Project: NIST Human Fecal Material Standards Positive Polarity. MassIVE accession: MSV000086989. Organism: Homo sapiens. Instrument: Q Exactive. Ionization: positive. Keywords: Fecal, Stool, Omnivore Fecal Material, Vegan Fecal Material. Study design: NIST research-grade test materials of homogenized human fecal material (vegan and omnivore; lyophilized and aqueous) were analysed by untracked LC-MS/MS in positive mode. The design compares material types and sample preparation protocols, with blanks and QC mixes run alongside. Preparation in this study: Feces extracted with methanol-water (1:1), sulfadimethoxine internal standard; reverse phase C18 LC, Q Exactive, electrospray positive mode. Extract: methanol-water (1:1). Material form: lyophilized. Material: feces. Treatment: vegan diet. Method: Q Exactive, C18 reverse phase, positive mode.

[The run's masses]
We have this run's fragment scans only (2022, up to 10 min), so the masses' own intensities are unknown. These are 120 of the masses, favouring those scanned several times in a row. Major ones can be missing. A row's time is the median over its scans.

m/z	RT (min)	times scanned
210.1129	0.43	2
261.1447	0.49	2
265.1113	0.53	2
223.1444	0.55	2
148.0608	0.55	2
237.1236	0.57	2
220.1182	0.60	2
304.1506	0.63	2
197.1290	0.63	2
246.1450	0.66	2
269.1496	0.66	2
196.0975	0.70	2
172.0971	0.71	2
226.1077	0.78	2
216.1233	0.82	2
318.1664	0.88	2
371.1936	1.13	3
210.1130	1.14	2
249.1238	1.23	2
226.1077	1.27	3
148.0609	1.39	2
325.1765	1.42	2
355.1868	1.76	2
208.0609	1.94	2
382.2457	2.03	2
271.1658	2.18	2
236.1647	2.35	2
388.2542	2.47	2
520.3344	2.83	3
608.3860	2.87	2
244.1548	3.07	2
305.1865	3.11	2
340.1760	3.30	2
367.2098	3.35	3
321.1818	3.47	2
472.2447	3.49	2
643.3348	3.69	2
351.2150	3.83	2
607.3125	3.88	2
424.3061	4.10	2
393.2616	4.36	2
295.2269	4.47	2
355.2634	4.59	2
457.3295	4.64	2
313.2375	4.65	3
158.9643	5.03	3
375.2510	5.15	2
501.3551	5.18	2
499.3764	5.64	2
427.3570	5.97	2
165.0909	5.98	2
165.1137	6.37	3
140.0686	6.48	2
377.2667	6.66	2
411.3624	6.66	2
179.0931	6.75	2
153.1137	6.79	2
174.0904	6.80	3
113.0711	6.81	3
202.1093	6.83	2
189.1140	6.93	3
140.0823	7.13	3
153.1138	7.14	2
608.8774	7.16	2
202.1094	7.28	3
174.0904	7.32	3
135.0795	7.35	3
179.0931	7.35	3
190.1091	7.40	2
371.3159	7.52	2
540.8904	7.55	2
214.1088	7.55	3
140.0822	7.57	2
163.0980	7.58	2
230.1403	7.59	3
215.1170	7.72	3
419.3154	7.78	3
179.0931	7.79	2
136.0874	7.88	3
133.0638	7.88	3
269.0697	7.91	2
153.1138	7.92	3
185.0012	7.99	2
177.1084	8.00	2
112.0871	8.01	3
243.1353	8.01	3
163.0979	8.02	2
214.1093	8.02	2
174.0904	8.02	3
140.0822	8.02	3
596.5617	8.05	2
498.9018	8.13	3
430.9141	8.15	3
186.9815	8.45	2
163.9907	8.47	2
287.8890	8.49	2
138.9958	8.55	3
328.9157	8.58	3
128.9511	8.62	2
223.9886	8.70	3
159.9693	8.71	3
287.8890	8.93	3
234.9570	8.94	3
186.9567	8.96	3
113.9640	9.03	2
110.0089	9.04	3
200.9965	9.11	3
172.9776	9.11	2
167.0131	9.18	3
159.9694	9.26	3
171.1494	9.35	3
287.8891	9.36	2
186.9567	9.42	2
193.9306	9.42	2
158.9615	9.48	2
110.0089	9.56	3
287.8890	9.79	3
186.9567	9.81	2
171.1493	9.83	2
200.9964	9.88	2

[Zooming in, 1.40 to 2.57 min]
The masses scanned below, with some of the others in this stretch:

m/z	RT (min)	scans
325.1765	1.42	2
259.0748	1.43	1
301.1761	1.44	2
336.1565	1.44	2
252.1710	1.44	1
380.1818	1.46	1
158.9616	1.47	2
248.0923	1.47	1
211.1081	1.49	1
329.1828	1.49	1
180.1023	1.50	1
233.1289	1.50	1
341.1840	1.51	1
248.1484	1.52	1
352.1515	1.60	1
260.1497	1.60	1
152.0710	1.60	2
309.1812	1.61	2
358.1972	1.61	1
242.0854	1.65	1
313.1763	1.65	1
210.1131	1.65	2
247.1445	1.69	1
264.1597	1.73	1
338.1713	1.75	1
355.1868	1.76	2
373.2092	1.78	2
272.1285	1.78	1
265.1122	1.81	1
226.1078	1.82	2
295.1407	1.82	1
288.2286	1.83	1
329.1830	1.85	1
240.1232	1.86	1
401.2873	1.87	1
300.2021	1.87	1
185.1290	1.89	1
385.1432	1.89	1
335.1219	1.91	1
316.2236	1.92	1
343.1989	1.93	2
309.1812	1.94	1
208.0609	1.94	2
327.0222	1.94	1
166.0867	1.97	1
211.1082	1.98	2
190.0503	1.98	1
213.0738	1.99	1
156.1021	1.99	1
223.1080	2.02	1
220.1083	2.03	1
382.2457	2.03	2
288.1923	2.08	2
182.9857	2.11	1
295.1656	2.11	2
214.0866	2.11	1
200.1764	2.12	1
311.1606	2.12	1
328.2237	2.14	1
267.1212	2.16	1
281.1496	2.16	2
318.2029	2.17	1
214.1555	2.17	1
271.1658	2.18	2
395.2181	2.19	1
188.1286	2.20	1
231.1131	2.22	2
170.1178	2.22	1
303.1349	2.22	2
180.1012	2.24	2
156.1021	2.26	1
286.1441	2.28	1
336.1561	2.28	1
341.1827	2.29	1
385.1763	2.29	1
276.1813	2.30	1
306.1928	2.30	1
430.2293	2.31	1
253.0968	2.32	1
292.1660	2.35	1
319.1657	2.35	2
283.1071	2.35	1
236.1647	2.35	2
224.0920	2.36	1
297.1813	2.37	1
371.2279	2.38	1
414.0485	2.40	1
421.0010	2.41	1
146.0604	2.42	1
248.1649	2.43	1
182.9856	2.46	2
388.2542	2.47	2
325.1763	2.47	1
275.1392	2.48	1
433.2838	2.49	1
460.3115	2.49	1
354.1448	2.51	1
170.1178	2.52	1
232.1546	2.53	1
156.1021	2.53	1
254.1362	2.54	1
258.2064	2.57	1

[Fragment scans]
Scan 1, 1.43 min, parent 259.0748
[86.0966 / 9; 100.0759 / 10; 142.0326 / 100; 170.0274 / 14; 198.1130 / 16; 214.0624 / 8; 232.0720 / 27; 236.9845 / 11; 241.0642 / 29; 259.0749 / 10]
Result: Mass differences fit H2O to 241.0642. Ranked ion formulas (unconfirmed): C10H15N2O4S+, score 0.89. If right, neutral C10H14N2O4S, [M+H]+. Under C10H15N2O4S+: fragment formulas: 241.0642 C10H13N2O3S+, 170.0274 C7H8NO2S+, 142.0326 C6H8NOS+, 100.0759 C5H10NO+, 86.0966 C5H12N+.

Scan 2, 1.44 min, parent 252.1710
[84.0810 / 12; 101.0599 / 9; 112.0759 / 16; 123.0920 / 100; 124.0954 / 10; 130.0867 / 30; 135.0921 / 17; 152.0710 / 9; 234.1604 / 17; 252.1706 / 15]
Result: The ion is C13H22N3O2+. Estimated probability 0.90.
Peaks: 84.0810: C5H10N+ (C8H12N2O2 lost); 101.0599: C5H9O2+ (C8H13N3 lost); 112.0759: C6H10NO+ (C7H12N2O lost); 123.0920: C7H11N2+ (C6H11NO2 lost); 130.0867: C6H12NO2+ (C7H10N2 lost); 135.0921: C8H11N2+ (C5H11NO2 lost); 152.0710: C8H10NO2+ (C5H12N2 lost); 234.1604: C13H20N3O+ (H2O lost); 252.1706: C13H22N3O2+ (precursor)

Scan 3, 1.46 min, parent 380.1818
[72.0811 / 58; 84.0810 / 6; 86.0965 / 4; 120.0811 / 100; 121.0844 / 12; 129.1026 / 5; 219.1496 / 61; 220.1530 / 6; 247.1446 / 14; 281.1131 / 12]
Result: [M+H]+ of C18H25N3O6; a weak lead is Val-Phe-Asp, CC(C)C(N)C(=O)NC(Cc1ccccc1)C(=O)NC(CC(=O)O)C(=O)O or something close to it. Estimated probability 0.62. Class: Polypeptides.
Peaks: 72.0811: C4H10N+; 84.0810: C5H10N+; 120.0811: C8H10N+; 129.1026: C6H13N2O+; 219.1496: C13H19N2O+ (C5H7NO5 lost); 247.1446: C14H19N2O2+ (C4H7NO4 lost); 281.1131: C13H17N2O5+ (C5H9NO lost)

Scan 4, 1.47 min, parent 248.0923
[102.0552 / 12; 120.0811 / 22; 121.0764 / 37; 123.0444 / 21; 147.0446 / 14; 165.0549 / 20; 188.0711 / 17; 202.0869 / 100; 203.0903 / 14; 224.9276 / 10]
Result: Ion C13H14NO4+, likely [M+H]+ of C13H13NO4; structure open. Estimated probability 0.74.
Peaks: 102.0552: C4H8NO2+ (C9H6O2 lost); 120.0811: C8H10N+ (C5H4O4 lost); 123.0444: C7H7O2+ (C6H7NO2 lost); 147.0446: C9H7O2+ (C4H7NO2 lost); 165.0549: C9H9O3+ (C4H5NO lost); 188.0711: C11H10NO2+ (C2H4O2 lost); 202.0869: C12H12NO2+ (CH2O2 lost)
Ranked candidates for C13H13NO4 [M+H]+: 2-(but-2-ynoylamino)-3-(4-hydroxyphenyl)propanoic acid, CC#CC(=O)NC(Cc1ccc(O)cc1)C(=O)O 0.33; something else 0.67

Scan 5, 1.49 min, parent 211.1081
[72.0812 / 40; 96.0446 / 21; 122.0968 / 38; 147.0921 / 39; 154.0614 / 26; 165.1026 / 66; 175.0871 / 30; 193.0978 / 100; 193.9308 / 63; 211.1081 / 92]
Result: Ion C10H15N2O3+, likely [M+H]+ of C10H14N2O3; structure open. Estimated probability 0.79.
Peaks: 72.0812: C4H10N+ (C6H5NO3 lost); 96.0446: C5H6NO+ (C5H9NO2 lost); 122.0968: C8H12N+ (C2H3NO3 lost); 147.0921: C9H11N2+ (CH2O2 + H2O lost); 165.1026: C9H13N2O+ (CH2O2 lost); 175.0871: C10H11N2O+ (2 H2O lost); 193.0978: C10H13N2O2+ (H2O lost); 211.1081: C10H15N2O3+ (precursor)
Ranked candidates for C10H14N2O3 [M+H]+: NCCCCn1c(C=O)ccc1C(=O)O (in silico) 0.17; something else 0.83

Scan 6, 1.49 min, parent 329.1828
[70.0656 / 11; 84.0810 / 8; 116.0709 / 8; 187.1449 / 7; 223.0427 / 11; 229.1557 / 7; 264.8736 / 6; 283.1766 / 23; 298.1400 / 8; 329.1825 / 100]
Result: Best ion formula, uncertain: C14H25N4O5+. A better scan would help confirm this. Estimated probability 0.71.
Peaks: 70.0656: C4H8N+; 84.0810: C5H10N+; 116.0709: C5H10NO2+; 187.1449: C9H19N2O2+ (C5H6N2O3 lost); 229.1557: C11H21N2O3+ (C3H4N2O2 lost); 283.1766: C13H23N4O3+ (CH2O2 lost); 298.1400: C13H20N3O5+ (CH5N lost); 329.1825: C14H25N4O5+ (precursor)

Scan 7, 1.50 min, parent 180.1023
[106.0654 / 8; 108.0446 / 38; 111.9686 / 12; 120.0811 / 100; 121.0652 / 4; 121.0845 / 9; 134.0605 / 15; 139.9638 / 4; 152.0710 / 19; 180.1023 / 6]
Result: [M+H]+ of C10H13NO2; probably Methyl l-phenylalaninate, COC(=O)C(N)Cc1ccccc1 or a near isomer. Estimated probability 0.86. Class: Carboxylic acids and derivatives.
Peaks: 106.0654: C7H8N+ (C3H6O2 lost); 108.0446: C6H6NO+ (C4H8O lost); 120.0811: C8H10N+ (C2H4O2 lost); 121.0652: C8H9O+ (C2H5NO lost); 134.0605: C8H8NO+ (C2H6O lost); 152.0710: C8H10NO2+ (C2H4 lost); 180.1023: C10H14NO2+ (precursor)
Ranked candidates for C10H13NO2 [M+H]+: Methyl l-phenylalaninate, COC(=O)C(N)Cc1ccccc1 0.46; something else 0.54

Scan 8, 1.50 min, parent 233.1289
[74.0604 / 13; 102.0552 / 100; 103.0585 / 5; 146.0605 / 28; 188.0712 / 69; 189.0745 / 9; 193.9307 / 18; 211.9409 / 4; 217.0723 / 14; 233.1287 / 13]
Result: Likely 2-(dimethylamino)-3-(1H-indol-3-yl)propanoic acid, CN(C)C(Cc1c[nH]c2ccccc12)C(=O)O (C13H16N2O2, [M+H]+). Estimated probability 0.71. Class: Indoles and derivatives.
Peaks: 74.0604: C3H8NO+ (C10H9NO lost); 102.0552: C4H8NO2+ (C9H9N lost); 146.0605: C9H8NO+ (C4H9NO lost); 188.0712: C11H10NO2+ (C2H7N lost); 233.1287: C13H17N2O2+ (precursor)
Ranked candidates for C13H16N2O2 [M+H]+: 2-(dimethylamino)-3-(1H-indol-3-yl)propanoic acid, CN(C)C(Cc1c[nH]c2ccccc12)C(=O)O 0.71; something else 0.29

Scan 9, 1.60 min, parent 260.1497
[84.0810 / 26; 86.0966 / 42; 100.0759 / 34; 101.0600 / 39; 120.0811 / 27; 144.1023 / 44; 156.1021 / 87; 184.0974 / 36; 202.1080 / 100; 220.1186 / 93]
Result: Ion C12H22NO5+, likely [M+H]+ of C12H21NO5; structure open. Estimated probability 0.74.
Peaks: 84.0810: C5H10N+ (C7H12O5 lost); 86.0966: C5H12N+ (C7H10O5 lost); 100.0759: C5H10NO+ (C7H12O4 lost); 101.0600: C5H9O2+ (C7H13NO3 lost); 120.0811: C8H10N+; 144.1023: C7H14NO2+ (C5H8O3 lost); 156.1021: C8H14NO2+ (C4H8O3 lost); 184.0974: C9H14NO3+ (C3H8O2 lost); 202.1080: C9H16NO4+ (C3H6O lost); 220.1186: C9H18NO5+ (C3H4 lost)

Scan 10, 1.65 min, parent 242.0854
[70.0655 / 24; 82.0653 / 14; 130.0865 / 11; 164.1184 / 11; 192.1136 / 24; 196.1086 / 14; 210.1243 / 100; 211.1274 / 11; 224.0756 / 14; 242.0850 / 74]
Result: Mass differences fit H2O to 224.0756. Small ions: 130.0865 C6H12NO2+, 82.0653 C5H8N+, 70.0655 C4H8N+.

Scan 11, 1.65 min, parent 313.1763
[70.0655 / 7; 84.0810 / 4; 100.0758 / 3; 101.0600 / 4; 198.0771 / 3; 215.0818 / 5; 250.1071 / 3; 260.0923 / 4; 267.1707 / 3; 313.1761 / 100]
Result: Best ion formula, uncertain: C15H25N2O5+. This ion alone may not settle the call. Estimated probability 0.76.
Peaks: 70.0655: C4H8N+; 84.0810: C5H10N+; 100.0758: C5H10NO+; 101.0600: C5H9O2+; 198.0771: C9H12NO4+ (C6H13NO lost); 215.0818: C12H11N2O2+; 250.1071: C13H16NO4+; 267.1707: C14H23N2O3+ (CH2O2 lost); 313.1761: C15H25N2O5+ (precursor)

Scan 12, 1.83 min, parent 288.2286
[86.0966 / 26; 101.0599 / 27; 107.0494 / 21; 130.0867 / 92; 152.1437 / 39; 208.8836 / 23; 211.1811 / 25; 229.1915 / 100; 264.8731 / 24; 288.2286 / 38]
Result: Ranked ion formulas (unconfirmed): C14H30N3O3+, score 0.90. If right, neutral C14H29N3O3, [M+H]+. Under C14H30N3O3+: fragment formulas: 229.1915 C12H25N2O2+, 211.1811 C12H23N2O+, 152.1437 C10H18N+, 130.0867 C6H12NO2+, 107.0494 C7H7O+, 101.0599 C5H9O2+, 86.0966 C5H12N+.

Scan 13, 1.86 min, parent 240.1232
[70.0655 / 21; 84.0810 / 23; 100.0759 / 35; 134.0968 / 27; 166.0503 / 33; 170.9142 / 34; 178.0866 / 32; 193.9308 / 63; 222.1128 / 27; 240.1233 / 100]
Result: Best ion formula, uncertain: C12H18NO4+. Estimated probability 0.81.
Peaks: 70.0655: C4H8N+ (C8H10O4 lost); 84.0810: C5H10N+ (C7H8O4 lost); 100.0759: C5H10NO+ (C7H8O3 lost); 134.0968: C9H12N+ (C3H6O4 lost); 166.0503: C8H8NO3+ (C4H10O lost); 178.0866: C10H12NO2+ (C2H6O2 lost); 222.1128: C12H16NO3+ (H2O lost); 240.1233: C12H18NO4+ (precursor)

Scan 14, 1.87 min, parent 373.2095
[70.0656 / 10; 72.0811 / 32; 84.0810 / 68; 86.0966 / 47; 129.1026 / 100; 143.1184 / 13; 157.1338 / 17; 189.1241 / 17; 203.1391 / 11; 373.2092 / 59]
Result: Small ions: 157.1338 C8H17N2O+, 143.1184 C7H15N2O+, 129.1026 C6H13N2O+, 86.0966 C5H12N+, 84.0810 C5H10N+, 72.0811 C4H10N+, 70.0656 C4H8N+.

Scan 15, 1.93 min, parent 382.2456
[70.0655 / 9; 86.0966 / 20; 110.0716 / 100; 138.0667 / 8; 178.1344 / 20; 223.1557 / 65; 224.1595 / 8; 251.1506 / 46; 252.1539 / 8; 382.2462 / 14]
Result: Ion C18H32N5O4+, likely [M+H]+ of C18H31N5O4; structure open. Estimated probability 0.99. Class: Polypeptides.
Peaks: 70.0655: C4H8N+; 86.0966: C5H12N+; 110.0716: C5H8N3+; 138.0667: C6H8N3O+; 178.1344: C10H16N3+; 223.1557: C11H19N4O+ (C7H13NO3 lost); 251.1506: C12H19N4O2+ (C6H13NO2 lost); 382.2462: C18H32N5O4+ (precursor)
Ranked candidates for C18H31N5O4 [M+H]+: CC(C)CC(NC(=O)C(CC(C)C)NC(=O)C(N)Cc1cnc[nH]1)C(=O)O 0.16; CCC(C)C(NC(=O)C(CC(C)C)NC(=O)C(N)Cc1cnc[nH]1)C(=O)O 0.08; CCC(C)C(NC(=O)C(NC(=O)C(N)Cc1cnc[nH]1)C(C)CC)C(=O)O 0.08; CCC(C)C(NC(=O)C(N)Cc1cnc[nH]1)C(=O)NC(CC(C)C)C(=O)O 0.06; something else 0.62

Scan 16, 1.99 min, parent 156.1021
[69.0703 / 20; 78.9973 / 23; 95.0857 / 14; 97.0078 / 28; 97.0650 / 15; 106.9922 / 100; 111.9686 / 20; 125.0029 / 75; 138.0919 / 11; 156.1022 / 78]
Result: Ion C8H14NO2+, likely [M+H]+ of C8H13NO2; structure open. Much of the strong signal is not assigned to this ion.

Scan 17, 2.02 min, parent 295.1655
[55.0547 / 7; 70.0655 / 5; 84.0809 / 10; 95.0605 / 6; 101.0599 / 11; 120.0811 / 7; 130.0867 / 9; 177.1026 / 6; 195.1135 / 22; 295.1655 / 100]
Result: [M+H]+ of C15H22N2O4; probably H-Tyr-Leu-OH, CC(C)CC(NC(=O)C(N)Cc1ccc(O)cc1)C(=O)O or a near isomer. A better scan would help confirm this. Estimated probability 0.89.
Peaks: 55.0547: C4H7+; 70.0655: C4H8N+; 84.0809: C5H10N+; 95.0605: C5H7N2+; 101.0599: C5H9O2+ (C10H14N2O2 lost); 120.0811: C8H10N+ (C7H13NO4 lost); 130.0867: C6H12NO2+ (C9H11NO2 lost); 177.1026: C10H13N2O+ (C5H10O3 lost); 195.1135: C10H15N2O2+ (C5H8O2 lost); 295.1655: C15H23N2O4+ (precursor)
Ranked candidates for C15H22N2O4 [M+H]+: H-Tyr-Leu-OH, CC(C)CC(NC(=O)C(N)Cc1ccc(O)cc1)C(=O)O 0.36; H-Tyr-Ile-OH, CCC(C)C(NC(=O)C(N)Cc1ccc(O)cc1)C(=O)O 0.08; something else 0.56

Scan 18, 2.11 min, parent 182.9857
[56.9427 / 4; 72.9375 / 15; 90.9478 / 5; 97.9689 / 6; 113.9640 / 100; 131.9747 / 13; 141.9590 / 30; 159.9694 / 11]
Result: Reads as inorganic or metal-containing ion. Estimated probability 0.80.

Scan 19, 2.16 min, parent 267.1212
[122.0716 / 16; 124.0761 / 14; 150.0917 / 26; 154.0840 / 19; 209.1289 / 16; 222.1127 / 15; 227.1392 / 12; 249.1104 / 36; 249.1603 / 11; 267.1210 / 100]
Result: Mass differences fit H2O to 249.1104. Small ions: 150.0917 C9H12NO+, 124.0761 C7H10NO+, 122.0716 C6H8N3+.

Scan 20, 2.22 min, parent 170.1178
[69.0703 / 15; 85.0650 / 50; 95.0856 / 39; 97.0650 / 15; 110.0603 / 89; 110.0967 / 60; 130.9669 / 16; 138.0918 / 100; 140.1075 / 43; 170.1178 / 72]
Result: Ion C9H16NO2+, likely [M+H]+ of C9H15NO2; structure open. Estimated probability 0.84.
Peaks: 69.0703: C5H9+ (C4H7NO2 lost); 85.0650: C5H9O+ (C4H7NO lost); 95.0856: C7H11+ (C2H5NO2 lost); 97.0650: C6H9O+ (C3H7NO lost); 110.0603: C6H8NO+ (C3H8O lost); 110.0967: C7H12N+ (C2H4O2 lost); 138.0918: C8H12NO+ (CH4O lost); 140.1075: C8H14NO+ (CH2O lost); 170.1178: C9H16NO2+ (precursor)

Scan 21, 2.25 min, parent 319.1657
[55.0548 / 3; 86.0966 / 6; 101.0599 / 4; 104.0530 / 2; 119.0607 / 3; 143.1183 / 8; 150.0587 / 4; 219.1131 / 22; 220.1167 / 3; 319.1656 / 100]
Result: Best ion formula, uncertain: C17H23N2O4+. Estimated probability 0.50.
Peaks: 55.0548: C4H7+; 86.0966: C5H12N+; 101.0599: C5H9O2+; 119.0607: C7H7N2+; 143.1183: C7H15N2O+ (C10H8O3 lost); 219.1131: C12H15N2O2+ (C5H8O2 lost); 319.1656: C17H23N2O4+ (precursor)
Ranked candidates for C17H23N2O4 [M]+: O=C(O)CCCCn1c[n+](CCCCC(=O)O)c2ccccc21 (in silico) 0.15; something else 0.85

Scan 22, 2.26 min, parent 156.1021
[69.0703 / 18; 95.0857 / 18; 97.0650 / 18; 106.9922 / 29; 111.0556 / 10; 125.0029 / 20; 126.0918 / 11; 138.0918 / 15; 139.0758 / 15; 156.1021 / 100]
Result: Ion C8H14NO2+, likely [M+H]+ of C8H13NO2; structure open. Estimated probability 0.79.
Peaks: 69.0703: C5H9+ (C3H5NO2 lost); 95.0857: C7H11+ (CH3NO2 lost); 97.0650: C6H9O+ (C2H5NO lost); 126.0918: C7H12NO+ (CH2O lost); 138.0918: C8H12NO+ (H2O lost); 139.0758: C8H11O2+ (NH3 lost); 156.1021: C8H14NO2+ (precursor)

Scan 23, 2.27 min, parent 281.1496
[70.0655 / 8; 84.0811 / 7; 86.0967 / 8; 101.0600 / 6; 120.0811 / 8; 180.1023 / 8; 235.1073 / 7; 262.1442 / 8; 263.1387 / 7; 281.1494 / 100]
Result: Ion C14H21N2O4+, likely [M+H]+ of C14H20N2O4; structure open. Estimated probability 0.84.
Peaks: 70.0655: C4H8N+; 84.0811: C5H10N+ (C9H11NO4 lost); 86.0967: C5H12N+ (C9H9NO4 lost); 101.0600: C5H9O2+ (C9H12N2O2 lost); 120.0811: C8H10N+ (C6H11NO4 lost); 180.1023: C10H14NO2+ (C4H7NO2 lost); 235.1073: C12H15N2O3+ (C2H6O lost); 263.1387: C14H19N2O3+ (H2O lost); 281.1494: C14H21N2O4+ (precursor)
Ranked candidates for C14H20N2O4 [M+H]+: 2-(5-aminopentanoylamino)-3-(4-hydroxyphenyl)propanoic acid, NCCCCC(=O)NC(Cc1ccc(O)cc1)C(=O)O 0.08; CC(C)C1N=C(CCC2=NC(C(C)C)C(=O)O2)OC1=O 0.04; something else 0.88

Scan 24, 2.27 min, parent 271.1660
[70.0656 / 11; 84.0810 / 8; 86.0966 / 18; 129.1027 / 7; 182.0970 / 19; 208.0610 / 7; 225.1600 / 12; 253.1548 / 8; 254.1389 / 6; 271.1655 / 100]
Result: Best ion formula, uncertain: C13H23N2O4+. A better scan would help confirm this. Estimated probability 0.54.
Peaks: 70.0656: C4H8N+; 84.0810: C5H10N+ (C8H13NO4 lost); 86.0966: C5H12N+ (C8H11NO4 lost); 129.1027: C6H13N2O+ (C7H10O3 lost); 182.0970: C13H12N+; 225.1600: C12H21N2O2+ (CH2O2 lost); 253.1548: C13H21N2O3+ (H2O lost); 254.1389: C13H20NO4+ (NH3 lost); 271.1655: C13H23N2O4+ (precursor)

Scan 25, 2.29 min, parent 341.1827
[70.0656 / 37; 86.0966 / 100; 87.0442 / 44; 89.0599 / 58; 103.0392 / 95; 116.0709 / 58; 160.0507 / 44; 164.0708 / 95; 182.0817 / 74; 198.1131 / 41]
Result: Small ions: 116.0709 C5H10NO2+, 103.0392 C4H7O3+, 89.0599 C4H9O2+, 87.0442 C4H7O2+, 86.0966 C5H12N+, 70.0656 C4H8N+. Ranked ion formulas (unconfirmed): C15H25N4O5+, score 0.27.

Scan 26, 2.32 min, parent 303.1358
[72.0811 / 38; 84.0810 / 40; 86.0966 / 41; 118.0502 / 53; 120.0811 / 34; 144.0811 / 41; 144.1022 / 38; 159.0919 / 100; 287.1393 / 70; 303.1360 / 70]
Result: Small ions: 159.0919 C10H11N2+, 144.1022 C7H14NO2+, 144.0811 C10H10N+, 120.0811 C8H10N+, 118.0502 C4H8NO3+, 86.0966 C5H12N+, 84.0810 C5H10N+, 72.0811 C4H10N+.

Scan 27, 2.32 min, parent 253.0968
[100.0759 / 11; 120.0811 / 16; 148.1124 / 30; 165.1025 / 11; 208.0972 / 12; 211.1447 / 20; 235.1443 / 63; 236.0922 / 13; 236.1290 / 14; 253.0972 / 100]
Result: Small ions: 165.1025 C9H13N2O+, 120.0811 C8H10N+, 100.0759 C5H10NO+.

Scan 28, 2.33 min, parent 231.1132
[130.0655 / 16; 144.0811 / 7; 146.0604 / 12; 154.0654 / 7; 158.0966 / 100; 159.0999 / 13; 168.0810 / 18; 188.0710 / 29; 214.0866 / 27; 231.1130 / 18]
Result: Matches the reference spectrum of Tetrahydroharman-3-carboxylic acid. Formula C13H14N2O2, ion [M+H]+, structure CC1NC(C(=O)O)Cc2c1[nH]c1ccccc21.
Peaks: 130.0655: C9H8N+ indolylmethyl (quinolinium); 144.0811: C10H10N+ (C3H5NO2 lost); 146.0604: C9H8NO+ (C4H7NO lost); 154.0654: C11H8N+ (C2H7NO2 lost); 158.0966: C11H12N+ (C2H3NO2 lost); 168.0810: C12H10N+ (CH5NO2 lost); 188.0710: C11H10NO2+ (C2H5N lost); 214.0866: C13H12NO2+ (NH3 lost); 231.1130: C13H15N2O2+ (precursor)

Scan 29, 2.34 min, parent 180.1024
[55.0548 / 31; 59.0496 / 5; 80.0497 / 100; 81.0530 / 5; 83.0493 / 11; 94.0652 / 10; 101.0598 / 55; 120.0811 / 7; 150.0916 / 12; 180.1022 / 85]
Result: The ion is C10H14NO2+. Estimated probability 1.00.
Peaks: 55.0548: C4H7+ (C6H7NO2 lost); 59.0496: C3H7O+ (C7H7NO lost); 80.0497: C5H6N+ (C5H8O2 lost); 83.0493: C5H7O+ (C5H7NO lost); 94.0652: C6H8N+ (C4H6O2 lost); 101.0598: C5H9O2+ (C5H5N lost); 120.0811: C8H10N+ (C2H4O2 lost); 150.0916: C9H12NO+ (CH2O lost); 180.1022: C10H14NO2+ (precursor)
Ranked candidates for C10H14NO2 [M]+: carboxybutylpyridinium, O=C(O)CCCC[n+]1ccccc1 0.15; something else 0.85

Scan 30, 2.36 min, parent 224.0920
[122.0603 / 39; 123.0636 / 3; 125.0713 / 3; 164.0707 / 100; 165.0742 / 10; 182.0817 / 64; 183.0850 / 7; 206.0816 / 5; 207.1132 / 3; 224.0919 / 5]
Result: Ion C11H14NO4+, likely [M+H]+ of C11H13NO4; structure open. Estimated probability 0.99. Class: Phenylpropanoic acids.
Peaks: 122.0603: C7H8NO+ (C4H6O3 lost); 164.0707: C9H10NO2+ (C2H4O2 lost); 182.0817: C9H12NO3+ (C2H2O lost); 206.0816: C11H12NO3+ (H2O lost); 224.0919: C11H14NO4+ (precursor)
Ranked candidates for C11H13NO4 [M+H]+: 3-(3-acetamido-4-hydroxyphenyl)propanoic acid, CC(=O)Nc1cc(CCC(=O)O)ccc1O 0.26; something else 0.74

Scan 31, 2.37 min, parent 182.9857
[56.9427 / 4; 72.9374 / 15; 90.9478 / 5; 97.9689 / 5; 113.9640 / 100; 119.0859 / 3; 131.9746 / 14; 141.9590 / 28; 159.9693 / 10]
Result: Reads as inorganic or metal-containing ion. Estimated probability 0.80.

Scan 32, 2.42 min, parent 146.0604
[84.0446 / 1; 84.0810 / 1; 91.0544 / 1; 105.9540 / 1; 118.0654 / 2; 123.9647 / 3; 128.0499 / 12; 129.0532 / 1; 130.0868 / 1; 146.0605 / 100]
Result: The ion is C9H8NO+. Estimated probability 1.00.
Peaks: 91.0544: C7H7+ (C2HNO lost); 118.0654: C8H8N+ (CO lost); 128.0499: C9H6N+ (H2O lost); 146.0605: C9H8NO+ (precursor)

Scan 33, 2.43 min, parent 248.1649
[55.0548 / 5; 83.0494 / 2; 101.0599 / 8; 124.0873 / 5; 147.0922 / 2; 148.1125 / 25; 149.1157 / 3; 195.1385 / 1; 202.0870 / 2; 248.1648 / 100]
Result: The ion is C15H22NO2+. Estimated probability 1.00.
Peaks: 55.0548: C4H7+ (C11H15NO2 lost); 83.0494: C5H7O+ (C10H15NO lost); 101.0599: C5H9O2+ (C10H13N lost); 148.1125: C10H14N+ (C5H8O2 lost); 195.1385: C12H19O2+ (C3H3N lost); 248.1648: C15H22NO2+ (precursor)

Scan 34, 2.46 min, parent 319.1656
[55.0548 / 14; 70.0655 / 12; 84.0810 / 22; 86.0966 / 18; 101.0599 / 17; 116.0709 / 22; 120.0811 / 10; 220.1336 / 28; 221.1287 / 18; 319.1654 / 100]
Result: Best ion formula, uncertain: C17H23N2O4+. Estimated probability 0.69.
Peaks: 55.0548: C4H7+; 70.0655: C4H8N+; 84.0810: C5H10N+; 86.0966: C5H12N+; 101.0599: C5H9O2+; 116.0709: C5H10NO2+; 120.0811: C8H10N+ (C9H13NO4 lost); 220.1336: C13H18NO2+ (C4H5NO2 lost); 221.1287: C12H17N2O2+ (C5H6O2 lost); 319.1654: C17H23N2O4+ (precursor)

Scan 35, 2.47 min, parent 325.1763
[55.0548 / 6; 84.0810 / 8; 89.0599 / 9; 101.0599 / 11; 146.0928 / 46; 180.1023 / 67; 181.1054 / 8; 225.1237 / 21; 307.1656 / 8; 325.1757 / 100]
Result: Best ion formula, uncertain: C16H25N2O5+. A better scan would help confirm this. Estimated probability 0.78.
Peaks: 55.0548: C4H7+; 84.0810: C5H10N+; 89.0599: C4H9O2+; 101.0599: C5H9O2+; 180.1023: C10H14NO2+ (C6H11NO3 lost); 225.1237: C11H17N2O3+ (C5H8O2 lost); 307.1656: C16H23N2O4+ (H2O lost); 325.1757: C16H25N2O5+ (precursor)

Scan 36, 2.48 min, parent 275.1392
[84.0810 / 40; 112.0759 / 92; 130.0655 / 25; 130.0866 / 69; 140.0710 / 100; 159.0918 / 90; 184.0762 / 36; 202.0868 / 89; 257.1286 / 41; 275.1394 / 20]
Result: Level 4: C15H18N2O3 | [M+H]+.
Peaks: 84.0810: C5H10N+ (C10H9NO3 lost); 112.0759: C6H10NO+ (C9H9NO2 lost); 130.0655: C9H8N+ (C6H11NO3 lost); 130.0866: C6H12NO2+ (C9H7NO lost); 140.0710: C7H10NO2+ (C8H9NO lost); 159.0918: C10H11N2+ (C5H8O3 lost); 184.0762: C12H10NO+ (C3H9NO2 lost); 202.0868: C12H12NO2+ (C3H7NO lost); 257.1286: C15H17N2O2+ (H2O lost); 275.1394: C15H19N2O3+ (precursor)

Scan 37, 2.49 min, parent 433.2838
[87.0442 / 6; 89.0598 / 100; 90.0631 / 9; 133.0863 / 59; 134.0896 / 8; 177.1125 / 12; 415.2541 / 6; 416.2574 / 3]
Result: [M+NH4]+ of C18H38O10; best candidate, uncertain: Nonaethylene glycol, OCCOCCOCCOCCOCCOCCOCCOCCOCCO. The selected precursor is its M+1 isotope peak. Estimated probability 0.61.

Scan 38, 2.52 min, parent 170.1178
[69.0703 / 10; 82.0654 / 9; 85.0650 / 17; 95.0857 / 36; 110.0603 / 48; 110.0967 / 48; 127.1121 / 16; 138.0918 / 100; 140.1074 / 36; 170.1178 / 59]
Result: The ion is C9H16NO2+. Estimated probability 1.00.
Peaks: 69.0703: C5H9+ (C4H7NO2 lost); 82.0654: C5H8N+ (C4H8O2 lost); 85.0650: C5H9O+ (C4H7NO lost); 95.0857: C7H11+ (C2H5NO2 lost); 110.0603: C6H8NO+ (C3H8O lost); 110.0967: C7H12N+ (C2H4O2 lost); 127.1121: C8H15O+ (HNCO lost); 138.0918: C8H12NO+ (CH4O lost); 140.1074: C8H14NO+ (CH2O lost); 170.1178: C9H16NO2+ (precursor)

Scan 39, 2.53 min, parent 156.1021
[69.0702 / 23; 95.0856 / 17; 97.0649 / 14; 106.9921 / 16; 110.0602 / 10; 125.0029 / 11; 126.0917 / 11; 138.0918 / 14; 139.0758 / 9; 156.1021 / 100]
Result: The ion is C8H14NO2+. Estimated probability 1.00.
Peaks: 69.0702: C5H9+ (C3H5NO2 lost); 95.0856: C7H11+ (CH3NO2 lost); 97.0649: C6H9O+ (C2H5NO lost); 110.0602: C6H8NO+ (C2H6O lost); 126.0917: C7H12NO+ (CH2O lost); 138.0918: C8H12NO+ (H2O lost); 139.0758: C8H11O2+ (NH3 lost); 156.1021: C8H14NO2+ (precursor)

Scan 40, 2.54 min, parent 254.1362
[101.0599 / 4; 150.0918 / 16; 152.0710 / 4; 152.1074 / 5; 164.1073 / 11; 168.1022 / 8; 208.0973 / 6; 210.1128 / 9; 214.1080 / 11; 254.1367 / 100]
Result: Ion C11H21NNaO4+, likely [M+Na]+ of C11H21NO4; structure open. This ion alone may not settle the call. Estimated probability 0.78.
Peaks: 101.0599: C5H9O2+ (C6H12NNaO2 lost); 150.0918: C9H12NO+; 152.0710: C8H10NO2+; 152.1074: C9H14NO+; 164.1073: C10H14NO+; 168.1022: C9H14NO2+; 254.1367: C11H21NNaO4+ (precursor)

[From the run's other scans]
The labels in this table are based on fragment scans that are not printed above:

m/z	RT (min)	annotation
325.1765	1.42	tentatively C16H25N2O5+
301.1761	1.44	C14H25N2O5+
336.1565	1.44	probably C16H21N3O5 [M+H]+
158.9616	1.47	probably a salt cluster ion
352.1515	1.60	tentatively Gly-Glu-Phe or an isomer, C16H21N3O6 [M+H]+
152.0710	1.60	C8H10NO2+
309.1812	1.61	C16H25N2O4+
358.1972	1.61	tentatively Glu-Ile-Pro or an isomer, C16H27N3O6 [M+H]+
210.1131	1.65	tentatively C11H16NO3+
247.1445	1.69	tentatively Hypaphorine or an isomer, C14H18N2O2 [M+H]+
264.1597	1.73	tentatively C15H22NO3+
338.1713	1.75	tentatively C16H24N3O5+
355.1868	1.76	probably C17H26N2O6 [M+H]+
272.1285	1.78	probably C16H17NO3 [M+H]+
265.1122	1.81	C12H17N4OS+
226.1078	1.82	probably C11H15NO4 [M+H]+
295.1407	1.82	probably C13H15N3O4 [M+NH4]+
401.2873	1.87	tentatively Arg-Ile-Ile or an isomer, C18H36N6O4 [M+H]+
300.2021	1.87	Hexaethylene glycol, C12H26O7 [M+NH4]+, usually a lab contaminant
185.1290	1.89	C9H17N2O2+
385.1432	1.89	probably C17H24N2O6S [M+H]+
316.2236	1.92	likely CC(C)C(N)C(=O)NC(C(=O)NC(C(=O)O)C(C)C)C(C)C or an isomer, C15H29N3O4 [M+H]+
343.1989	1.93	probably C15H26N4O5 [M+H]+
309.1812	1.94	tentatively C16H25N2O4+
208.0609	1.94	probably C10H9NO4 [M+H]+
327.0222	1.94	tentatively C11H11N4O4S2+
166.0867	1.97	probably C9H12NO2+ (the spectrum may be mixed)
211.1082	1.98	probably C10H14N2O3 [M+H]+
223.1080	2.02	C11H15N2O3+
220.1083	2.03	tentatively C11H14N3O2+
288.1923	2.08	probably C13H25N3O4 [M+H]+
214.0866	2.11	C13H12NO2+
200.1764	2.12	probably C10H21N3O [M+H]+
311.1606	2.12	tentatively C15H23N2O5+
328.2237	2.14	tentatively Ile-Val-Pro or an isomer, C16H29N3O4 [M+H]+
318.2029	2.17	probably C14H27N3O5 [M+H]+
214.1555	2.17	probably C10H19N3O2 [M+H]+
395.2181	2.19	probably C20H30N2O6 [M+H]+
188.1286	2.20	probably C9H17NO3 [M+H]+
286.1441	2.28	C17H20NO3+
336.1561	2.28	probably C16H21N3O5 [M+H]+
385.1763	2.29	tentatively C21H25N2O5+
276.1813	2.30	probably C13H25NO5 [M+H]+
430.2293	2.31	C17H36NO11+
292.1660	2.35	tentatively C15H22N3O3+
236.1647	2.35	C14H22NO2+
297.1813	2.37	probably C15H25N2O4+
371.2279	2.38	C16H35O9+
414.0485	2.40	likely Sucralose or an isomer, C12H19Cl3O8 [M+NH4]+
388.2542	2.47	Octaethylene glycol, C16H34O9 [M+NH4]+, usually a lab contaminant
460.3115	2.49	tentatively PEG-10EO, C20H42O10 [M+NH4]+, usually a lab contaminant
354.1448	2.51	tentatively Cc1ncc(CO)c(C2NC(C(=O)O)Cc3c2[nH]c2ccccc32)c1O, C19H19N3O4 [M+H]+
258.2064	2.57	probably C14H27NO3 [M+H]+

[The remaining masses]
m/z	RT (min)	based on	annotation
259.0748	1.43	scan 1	unknown
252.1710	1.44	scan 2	C13H22N3O2+
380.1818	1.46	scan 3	tentatively Val-Phe-Asp or an isomer, C18H25N3O6 [M+H]+
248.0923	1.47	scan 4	probably C13H13NO4 [M+H]+
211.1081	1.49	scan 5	probably C10H14N2O3 [M+H]+
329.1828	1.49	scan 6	tentatively C14H25N4O5+
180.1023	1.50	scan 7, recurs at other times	likely Methyl l-phenylalaninate or an isomer, C10H13NO2 [M+H]+ (perhaps background, or a peak's tail)
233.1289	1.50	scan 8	likely 2-(dimethylamino)-3-(1H-indol-3-yl)propanoic acid, C13H16N2O2 [M+H]+
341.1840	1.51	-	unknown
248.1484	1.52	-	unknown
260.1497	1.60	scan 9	probably C12H21NO5 [M+H]+
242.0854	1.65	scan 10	unknown
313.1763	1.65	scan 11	tentatively C15H25N2O5+
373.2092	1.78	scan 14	unknown
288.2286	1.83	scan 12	unknown
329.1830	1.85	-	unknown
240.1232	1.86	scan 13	tentatively C12H18NO4+
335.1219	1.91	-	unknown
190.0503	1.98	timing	probably [M+H-H2O]+ of the molecule that gives 208.0609 (C10H9NO4)
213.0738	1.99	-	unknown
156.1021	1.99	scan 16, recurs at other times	probably C8H13NO2 [M+H]+ (the spectrum may be mixed) (perhaps background, or a peak's tail)
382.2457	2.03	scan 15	probably C18H31N5O4 [M+H]+
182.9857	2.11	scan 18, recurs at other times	probably an inorganic or metal-containing ion (perhaps background, or a peak's tail)
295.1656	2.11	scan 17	likely H-Tyr-Leu-OH or an isomer, C15H22N2O4 [M+H]+
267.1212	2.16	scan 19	unknown
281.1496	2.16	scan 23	probably C14H20N2O4 [M+H]+
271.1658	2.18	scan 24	tentatively C13H23N2O4+
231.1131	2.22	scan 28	putatively Tetrahydroharman-3-carboxylic acid, C13H14N2O2 [M+H]+
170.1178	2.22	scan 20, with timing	probably [M+H-H2O]+ of the molecule that gives 188.1286 (C9H17NO3)
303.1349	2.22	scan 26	unknown
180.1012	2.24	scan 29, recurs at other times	C10H14NO2+ (perhaps background, or a peak's tail)
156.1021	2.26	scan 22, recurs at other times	probably C8H13NO2 [M+H]+ (perhaps background, or a peak's tail)
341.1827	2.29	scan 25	unknown
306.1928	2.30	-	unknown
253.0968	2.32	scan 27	unknown
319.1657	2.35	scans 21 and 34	tentatively C17H23N2O4+
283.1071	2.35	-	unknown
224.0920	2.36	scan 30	probably C11H13NO4 [M+H]+
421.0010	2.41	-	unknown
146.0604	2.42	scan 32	C9H8NO+
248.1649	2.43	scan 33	C15H22NO2+
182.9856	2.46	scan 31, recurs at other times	probably an inorganic or metal-containing ion (perhaps background, or a peak's tail)
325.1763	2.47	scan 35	tentatively C16H25N2O5+
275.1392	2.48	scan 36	probably C15H18N2O3 [M+H]+
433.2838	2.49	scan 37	perhaps an isotope peak of C18H42NO10+
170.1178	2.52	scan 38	C9H16NO2+
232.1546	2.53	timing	probably [M+H]+ of the molecule that gives 254.1362 (C11H21NO4)
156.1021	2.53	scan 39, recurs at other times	C8H14NO2+ (perhaps background, or a peak's tail)
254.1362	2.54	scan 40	probably C11H21NO4 [M+Na]+

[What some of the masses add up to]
- At 1.94 min, 2 masses probably come from one molecule, C10H9NO4: 208.0609 [M+H]+ and 190.0503 [M+H-H2O]+.
- At 2.20 min, 2 masses probably come from one molecule, C9H17NO3: 188.1286 [M+H]+ and 170.1178 [M+H-H2O]+.
- At 2.54 min, 2 masses probably come from one molecule, C11H21NO4: 254.1362 [M+Na]+ and 232.1546 [M+H]+.